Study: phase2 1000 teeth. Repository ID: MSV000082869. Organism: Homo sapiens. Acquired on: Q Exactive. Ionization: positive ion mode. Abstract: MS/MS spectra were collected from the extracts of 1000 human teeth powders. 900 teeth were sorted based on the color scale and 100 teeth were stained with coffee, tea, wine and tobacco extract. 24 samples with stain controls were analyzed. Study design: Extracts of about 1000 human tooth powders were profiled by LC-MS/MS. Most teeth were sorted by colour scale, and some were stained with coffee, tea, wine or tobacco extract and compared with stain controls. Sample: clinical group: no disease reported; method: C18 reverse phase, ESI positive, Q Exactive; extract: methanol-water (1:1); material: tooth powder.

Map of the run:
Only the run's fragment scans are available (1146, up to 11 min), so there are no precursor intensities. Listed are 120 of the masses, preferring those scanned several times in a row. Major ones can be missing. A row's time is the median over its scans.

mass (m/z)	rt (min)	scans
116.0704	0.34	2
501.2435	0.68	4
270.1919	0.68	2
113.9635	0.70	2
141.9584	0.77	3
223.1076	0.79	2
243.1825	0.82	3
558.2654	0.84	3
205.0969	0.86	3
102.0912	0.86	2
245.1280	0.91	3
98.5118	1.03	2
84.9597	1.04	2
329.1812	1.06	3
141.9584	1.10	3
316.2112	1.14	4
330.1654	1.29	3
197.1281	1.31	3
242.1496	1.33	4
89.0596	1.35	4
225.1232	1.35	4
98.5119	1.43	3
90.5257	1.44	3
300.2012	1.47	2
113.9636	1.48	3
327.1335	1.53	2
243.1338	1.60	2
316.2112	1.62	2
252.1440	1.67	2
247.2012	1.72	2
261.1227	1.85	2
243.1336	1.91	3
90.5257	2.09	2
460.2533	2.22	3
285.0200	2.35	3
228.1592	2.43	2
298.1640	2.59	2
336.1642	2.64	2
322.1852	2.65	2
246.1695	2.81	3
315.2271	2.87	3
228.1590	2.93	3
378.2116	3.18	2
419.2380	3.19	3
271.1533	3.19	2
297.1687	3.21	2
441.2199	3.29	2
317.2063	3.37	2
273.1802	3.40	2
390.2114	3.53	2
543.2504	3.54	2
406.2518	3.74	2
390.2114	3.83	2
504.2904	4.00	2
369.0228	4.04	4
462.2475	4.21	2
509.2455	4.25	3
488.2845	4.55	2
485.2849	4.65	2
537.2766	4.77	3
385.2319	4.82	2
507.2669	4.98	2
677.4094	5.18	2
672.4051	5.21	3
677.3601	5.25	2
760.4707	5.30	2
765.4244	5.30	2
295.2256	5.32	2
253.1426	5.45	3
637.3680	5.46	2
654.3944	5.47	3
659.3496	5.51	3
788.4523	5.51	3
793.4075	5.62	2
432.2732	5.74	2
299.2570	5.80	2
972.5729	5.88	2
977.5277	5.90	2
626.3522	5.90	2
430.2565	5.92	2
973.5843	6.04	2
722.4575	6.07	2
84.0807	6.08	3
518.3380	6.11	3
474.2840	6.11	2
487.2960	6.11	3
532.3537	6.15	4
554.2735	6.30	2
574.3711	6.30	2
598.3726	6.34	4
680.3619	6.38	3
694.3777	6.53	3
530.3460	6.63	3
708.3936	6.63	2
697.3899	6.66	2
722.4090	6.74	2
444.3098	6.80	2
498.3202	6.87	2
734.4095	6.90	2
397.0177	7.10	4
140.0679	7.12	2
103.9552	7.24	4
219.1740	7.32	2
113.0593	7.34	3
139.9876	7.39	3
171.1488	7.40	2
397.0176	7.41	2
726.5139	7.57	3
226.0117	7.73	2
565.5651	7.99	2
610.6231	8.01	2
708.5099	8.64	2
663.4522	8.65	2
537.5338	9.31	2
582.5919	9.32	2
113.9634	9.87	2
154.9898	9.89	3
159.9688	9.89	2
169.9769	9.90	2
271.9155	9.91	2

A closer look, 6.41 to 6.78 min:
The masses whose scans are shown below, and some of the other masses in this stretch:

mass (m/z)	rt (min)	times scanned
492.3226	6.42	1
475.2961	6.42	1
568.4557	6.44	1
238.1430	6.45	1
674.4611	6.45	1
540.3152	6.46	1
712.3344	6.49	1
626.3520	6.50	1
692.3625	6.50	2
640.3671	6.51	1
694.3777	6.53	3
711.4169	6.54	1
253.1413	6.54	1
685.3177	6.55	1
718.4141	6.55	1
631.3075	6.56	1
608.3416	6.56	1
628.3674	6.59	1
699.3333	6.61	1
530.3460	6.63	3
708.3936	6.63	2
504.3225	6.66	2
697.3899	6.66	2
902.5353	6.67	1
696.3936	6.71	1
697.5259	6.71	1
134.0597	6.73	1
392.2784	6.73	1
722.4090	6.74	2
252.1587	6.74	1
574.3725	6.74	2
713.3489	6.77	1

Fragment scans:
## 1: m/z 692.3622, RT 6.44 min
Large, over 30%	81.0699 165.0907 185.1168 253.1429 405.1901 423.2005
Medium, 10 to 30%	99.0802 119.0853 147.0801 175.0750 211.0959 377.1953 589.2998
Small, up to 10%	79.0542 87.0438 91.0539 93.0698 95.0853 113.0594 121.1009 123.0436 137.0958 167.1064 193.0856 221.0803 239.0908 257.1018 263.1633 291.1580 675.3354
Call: Candidate ion formulas, none certain: C36H54NO12+ 0.76. If right, neutral C36H50O12, [M+NH4]+. Assuming C36H54NO12+: peaks explained: 405.1901 C22H29O7+, 253.1429 C14H21O4+, 185.1168 C10H17O3+, 165.0907 C10H13O2+.

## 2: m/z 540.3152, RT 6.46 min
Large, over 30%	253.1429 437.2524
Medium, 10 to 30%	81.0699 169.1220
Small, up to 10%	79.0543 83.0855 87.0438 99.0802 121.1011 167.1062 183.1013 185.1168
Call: Assigned ions: 437.2524 C24H37O7+, 253.1429 C14H21O4+, 81.0699 C6H9+. Ion C28H46NO9+, likely [M+NH4]+ of C28H42O9; structure open. Estimated probability 0.94. Likely class: Carboxylic acids and derivatives.
Candidates for C28H42O9 [M+NH4]+, with the chance of each: C=C(C)C(=O)OCC(CC)(COCC(CC)(COC(=O)C(=C)C)COC(=O)C(=C)C)COC(=O)C(=C)C: 43% | other: 57%

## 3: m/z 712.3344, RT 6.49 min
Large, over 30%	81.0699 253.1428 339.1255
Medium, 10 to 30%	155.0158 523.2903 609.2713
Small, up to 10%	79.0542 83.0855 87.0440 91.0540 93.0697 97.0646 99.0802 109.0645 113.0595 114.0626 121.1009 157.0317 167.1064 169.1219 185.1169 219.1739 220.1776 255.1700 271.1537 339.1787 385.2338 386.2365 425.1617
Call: Low-mass fragments fit 113.0595 C6H9O2+, 99.0802 C6H11O+, 81.0699 C6H9+, 79.0542 C6H7+. Candidate ion formulas, none certain: C35H54NO12S+ 0.21.

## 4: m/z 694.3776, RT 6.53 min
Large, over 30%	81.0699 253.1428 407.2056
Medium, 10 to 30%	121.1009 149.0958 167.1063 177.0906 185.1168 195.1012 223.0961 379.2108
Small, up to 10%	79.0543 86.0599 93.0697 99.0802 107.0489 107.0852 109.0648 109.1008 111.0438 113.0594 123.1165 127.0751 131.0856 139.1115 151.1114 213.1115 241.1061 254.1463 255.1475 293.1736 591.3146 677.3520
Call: Tentatively C=C(C)C(=O)OCC(CC)(COC(=O)C(=C)C)COC(=O)C1CCC(C(=O)OCC(CC)(COC(=O)C(=C)C)COC(=O)C(=C)C)CC1 or a related isomer (C36H52O12, [M+NH4]+). Estimated probability 0.50. Likely class: Carboxylic acids and derivatives.
Candidates for C36H52O12 [M+NH4]+, with the chance of each: C=C(C)C(=O)OCC(CC)(COC(=O)C(=C)C)COC(=O)C1CCC(C(=O)OCC(CC)(COC(=O)C(=C)C)COC(=O)C(=C)C)CC1: 14% | other: 86%

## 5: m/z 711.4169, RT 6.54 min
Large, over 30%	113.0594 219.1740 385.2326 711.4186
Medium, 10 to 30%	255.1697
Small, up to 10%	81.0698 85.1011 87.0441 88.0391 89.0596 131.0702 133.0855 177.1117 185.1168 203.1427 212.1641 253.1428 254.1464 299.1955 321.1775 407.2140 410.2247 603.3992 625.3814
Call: Low-mass fragments fit 113.0594 C6H9O2+, 89.0596 C4H9O2+, 88.0391 C3H6NO2+.

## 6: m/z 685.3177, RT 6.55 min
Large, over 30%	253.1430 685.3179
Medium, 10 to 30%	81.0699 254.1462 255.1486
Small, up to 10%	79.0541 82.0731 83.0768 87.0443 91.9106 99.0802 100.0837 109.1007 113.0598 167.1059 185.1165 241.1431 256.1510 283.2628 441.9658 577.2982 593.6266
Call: Low-mass fragments fit 113.0598 C6H9O2+, 99.0802 C6H11O+, 81.0699 C6H9+, 79.0541 C6H7+.

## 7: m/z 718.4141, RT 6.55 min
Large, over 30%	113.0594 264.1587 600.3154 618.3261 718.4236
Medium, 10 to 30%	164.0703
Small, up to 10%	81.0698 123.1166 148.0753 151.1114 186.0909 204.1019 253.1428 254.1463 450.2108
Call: Candidate ion formulas, none certain: C39H60NO11+ 0.59. Assuming C39H60NO11+: assigned product ions: 264.1587 C15H22NO3+, 113.0594 C6H9O2+.

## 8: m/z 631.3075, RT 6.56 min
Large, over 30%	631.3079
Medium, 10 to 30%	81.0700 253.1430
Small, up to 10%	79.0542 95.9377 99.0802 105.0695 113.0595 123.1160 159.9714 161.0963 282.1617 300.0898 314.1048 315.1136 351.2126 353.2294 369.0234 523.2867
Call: Low-mass fragments fit 113.0595 C6H9O2+, 99.0802 C6H11O+, 81.0700 C6H9+, 79.0542 C6H7+. Candidate ion formulas, none certain: C32H48NaO11+ 0.41.

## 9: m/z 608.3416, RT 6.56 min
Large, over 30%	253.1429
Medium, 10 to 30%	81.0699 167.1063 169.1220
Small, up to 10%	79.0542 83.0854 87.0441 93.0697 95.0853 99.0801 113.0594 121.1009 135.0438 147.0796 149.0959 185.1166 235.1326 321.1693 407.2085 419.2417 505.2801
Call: Candidate ion formulas, none certain: C32H50NO10+ 0.69. If right, neutral C32H46O10, [M+NH4]+. Assuming C32H50NO10+: fragments: 253.1429 C14H21O4+, 169.1220 C10H17O2+, 81.0699 C6H9+.

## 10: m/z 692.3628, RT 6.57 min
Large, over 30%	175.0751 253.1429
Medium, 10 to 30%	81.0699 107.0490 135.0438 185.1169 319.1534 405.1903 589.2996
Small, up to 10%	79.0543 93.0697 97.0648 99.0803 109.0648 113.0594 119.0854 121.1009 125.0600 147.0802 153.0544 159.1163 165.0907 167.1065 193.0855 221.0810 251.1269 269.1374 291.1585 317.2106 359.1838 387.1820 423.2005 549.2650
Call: Low-mass fragments fit 107.0490 C7H7O+, 81.0699 C6H9+, 79.0543 C6H7+. Candidate ion formulas, none certain: C36H54NO12+ 0.51. If right, neutral C36H50O12, [M+NH4]+.

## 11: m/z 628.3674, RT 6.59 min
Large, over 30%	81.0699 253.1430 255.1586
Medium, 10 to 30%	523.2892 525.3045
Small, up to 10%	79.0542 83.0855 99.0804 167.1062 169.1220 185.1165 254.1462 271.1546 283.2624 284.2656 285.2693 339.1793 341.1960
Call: Candidate ion formulas, none certain: C32H54NO11+ 0.76. If right, neutral C32H50O11, [M+NH4]+. Assuming C32H54NO11+: assigned ions: 525.3045 C28H45O9+, 523.2892 C28H43O9+, 255.1586 C14H23O4+, 253.1430 C14H21O4+, 99.0804 C6H11O+, 81.0699 C6H9+.

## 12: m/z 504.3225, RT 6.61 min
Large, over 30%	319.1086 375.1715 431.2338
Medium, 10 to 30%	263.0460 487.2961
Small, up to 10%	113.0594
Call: Precursor loses NH3 to 487.2961. Assigned ions: 431.2338 C25H36O4P+, 375.1715 C21H28O4P+. [M+NH4]+ of C29H43O4P; best candidate, uncertain: CC(C)(C)c1cc2c(c(C(C)(C)C)c1)OP(=O)(O)Oc1c(cc(C(C)(C)C)cc1C(C)(C)C)C2. Estimated probability 0.63.
Candidates for C29H43O4P [M+NH4]+, with the chance of each: CC(C)(C)c1cc2c(c(C(C)(C)C)c1)OP(=O)(O)Oc1c(cc(C(C)(C)C)cc1C(C)(C)C)C2: 63% | other: 37%

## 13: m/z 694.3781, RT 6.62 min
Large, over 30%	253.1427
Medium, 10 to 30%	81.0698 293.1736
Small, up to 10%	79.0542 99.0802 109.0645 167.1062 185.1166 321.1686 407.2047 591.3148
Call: Fragments: 253.1427 C14H21O4+, 81.0698 C6H9+. Best ion formula, uncertain: C36H56NO12+. Estimated probability 0.73.
Candidates for C36H52O12 [M+NH4]+, with the chance of each: O=C(O)C1CCC(C(=O)OC2CCC(OC(=O)C3CCC(C(=O)OC4CCC(OC(=O)C5CCC(C(=O)O)CC5)CC4)CC3)CC2)CC1: 42% | other: 58%

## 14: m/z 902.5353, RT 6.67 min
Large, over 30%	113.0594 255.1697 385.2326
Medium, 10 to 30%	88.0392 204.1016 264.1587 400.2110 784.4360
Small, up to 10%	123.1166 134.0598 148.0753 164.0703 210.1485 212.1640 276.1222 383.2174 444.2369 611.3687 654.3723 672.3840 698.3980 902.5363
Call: Low-mass fragments fit 113.0594 C6H9O2+, 88.0392 C3H6NO2+.

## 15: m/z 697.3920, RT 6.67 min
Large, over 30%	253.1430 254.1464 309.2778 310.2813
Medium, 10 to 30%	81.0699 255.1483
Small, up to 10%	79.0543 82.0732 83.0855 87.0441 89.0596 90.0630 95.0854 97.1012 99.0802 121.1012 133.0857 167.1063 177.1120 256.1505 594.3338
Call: Low-mass fragments fit 89.0596 C4H9O2+, 81.0699 C6H9+.

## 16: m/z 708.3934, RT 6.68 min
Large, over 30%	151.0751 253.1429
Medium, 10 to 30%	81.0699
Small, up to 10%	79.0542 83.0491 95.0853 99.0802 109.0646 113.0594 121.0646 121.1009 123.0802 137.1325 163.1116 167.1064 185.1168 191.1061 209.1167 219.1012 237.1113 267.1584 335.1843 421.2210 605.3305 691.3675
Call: Fragments: 267.1584 C15H23O4+, 253.1429 C14H21O4+, 151.0751 C9H11O2+, 81.0699 C6H9+. Ion C37H58NO12+, likely [M+NH4]+ of C37H54O12; structure open. Estimated probability 0.94.

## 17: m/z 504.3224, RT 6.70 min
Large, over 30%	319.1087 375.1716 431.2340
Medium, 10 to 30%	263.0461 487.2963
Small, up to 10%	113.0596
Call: Precursor loses NH3 to 487.2963. [M+NH4]+ of C29H43O4P; best candidate, uncertain: CC(C)(C)c1cc2c(c(C(C)(C)C)c1)OP(=O)(O)Oc1c(cc(C(C)(C)C)cc1C(C)(C)C)C2. Estimated probability 0.63.
Candidates for C29H43O4P [M+NH4]+, with the chance of each: CC(C)(C)c1cc2c(c(C(C)(C)C)c1)OP(=O)(O)Oc1c(cc(C(C)(C)C)cc1C(C)(C)C)C2: 63% | other: 37%

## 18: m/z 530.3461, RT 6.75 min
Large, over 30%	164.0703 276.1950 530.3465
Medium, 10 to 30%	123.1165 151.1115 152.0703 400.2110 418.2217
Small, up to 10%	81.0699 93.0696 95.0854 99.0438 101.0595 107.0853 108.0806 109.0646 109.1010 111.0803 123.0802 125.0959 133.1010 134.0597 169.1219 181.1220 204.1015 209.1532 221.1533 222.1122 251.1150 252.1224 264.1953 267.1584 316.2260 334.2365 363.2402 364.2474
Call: Peaks explained: 400.2110 C23H30NO5+, 276.1950 C17H26NO2+, 164.0703 C9H10NO2+, 152.0703 C8H10NO2+, 151.1115 C10H15O+, 123.1165 C9H15+. The ion is C31H48NO6+. Estimated probability 0.94.

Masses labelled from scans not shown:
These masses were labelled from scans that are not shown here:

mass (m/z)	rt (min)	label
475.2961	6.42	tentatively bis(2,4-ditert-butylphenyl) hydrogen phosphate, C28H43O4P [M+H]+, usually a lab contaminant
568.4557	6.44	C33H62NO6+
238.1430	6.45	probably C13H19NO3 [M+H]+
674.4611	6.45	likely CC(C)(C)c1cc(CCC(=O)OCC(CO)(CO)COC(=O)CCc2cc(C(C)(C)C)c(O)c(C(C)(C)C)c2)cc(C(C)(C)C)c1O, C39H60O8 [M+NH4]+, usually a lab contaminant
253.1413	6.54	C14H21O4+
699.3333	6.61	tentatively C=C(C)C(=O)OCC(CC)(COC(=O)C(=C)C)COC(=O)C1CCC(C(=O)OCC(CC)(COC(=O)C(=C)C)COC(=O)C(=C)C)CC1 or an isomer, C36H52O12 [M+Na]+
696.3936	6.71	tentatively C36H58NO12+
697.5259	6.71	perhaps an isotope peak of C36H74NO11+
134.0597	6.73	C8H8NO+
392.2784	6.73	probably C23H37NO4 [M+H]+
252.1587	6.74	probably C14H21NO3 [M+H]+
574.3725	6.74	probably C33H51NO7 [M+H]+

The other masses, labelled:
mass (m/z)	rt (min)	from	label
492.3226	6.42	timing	probably [M+NH4]+ of the molecule that gives 475.2961 (C28H43O4P), usually a lab contaminant
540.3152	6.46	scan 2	probably C28H42O9 [M+NH4]+
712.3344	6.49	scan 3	unassigned
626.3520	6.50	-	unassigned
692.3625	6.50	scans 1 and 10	unassigned
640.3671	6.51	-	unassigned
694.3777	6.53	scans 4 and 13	tentatively C=C(C)C(=O)OCC(CC)(COC(=O)C(=C)C)COC(=O)C1CCC(C(=O)OCC(CC)(COC(=O)C(=C)C)COC(=O)C(=C)C)CC1 or an isomer, C36H52O12 [M+NH4]+
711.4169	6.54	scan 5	unassigned
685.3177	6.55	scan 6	unassigned
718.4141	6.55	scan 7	unassigned
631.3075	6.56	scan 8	unassigned
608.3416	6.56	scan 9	unassigned
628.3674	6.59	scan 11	unassigned
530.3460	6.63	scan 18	C31H48NO6+
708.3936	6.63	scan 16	probably C37H54O12 [M+NH4]+
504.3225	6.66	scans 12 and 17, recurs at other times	tentatively CC(C)(C)c1cc2c(c(C(C)(C)C)c1)OP(=O)(O)Oc1c(cc(C(C)(C)C)cc1C(C)(C)C)C2, C29H43O4P [M+NH4]+, usually a lab contaminant (perhaps background, or a peak's tail)
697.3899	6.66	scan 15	unassigned
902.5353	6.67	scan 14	unassigned
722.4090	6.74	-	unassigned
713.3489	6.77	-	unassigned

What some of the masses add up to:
- At 6.42 min, 2 masses probably come from one molecule, tentatively bis(2,4-ditert-butylphenyl) hydrogen phosphate (C28H43O4P), usually a lab contaminant: 475.2961 [M+H]+ and 492.3226 [M+NH4]+.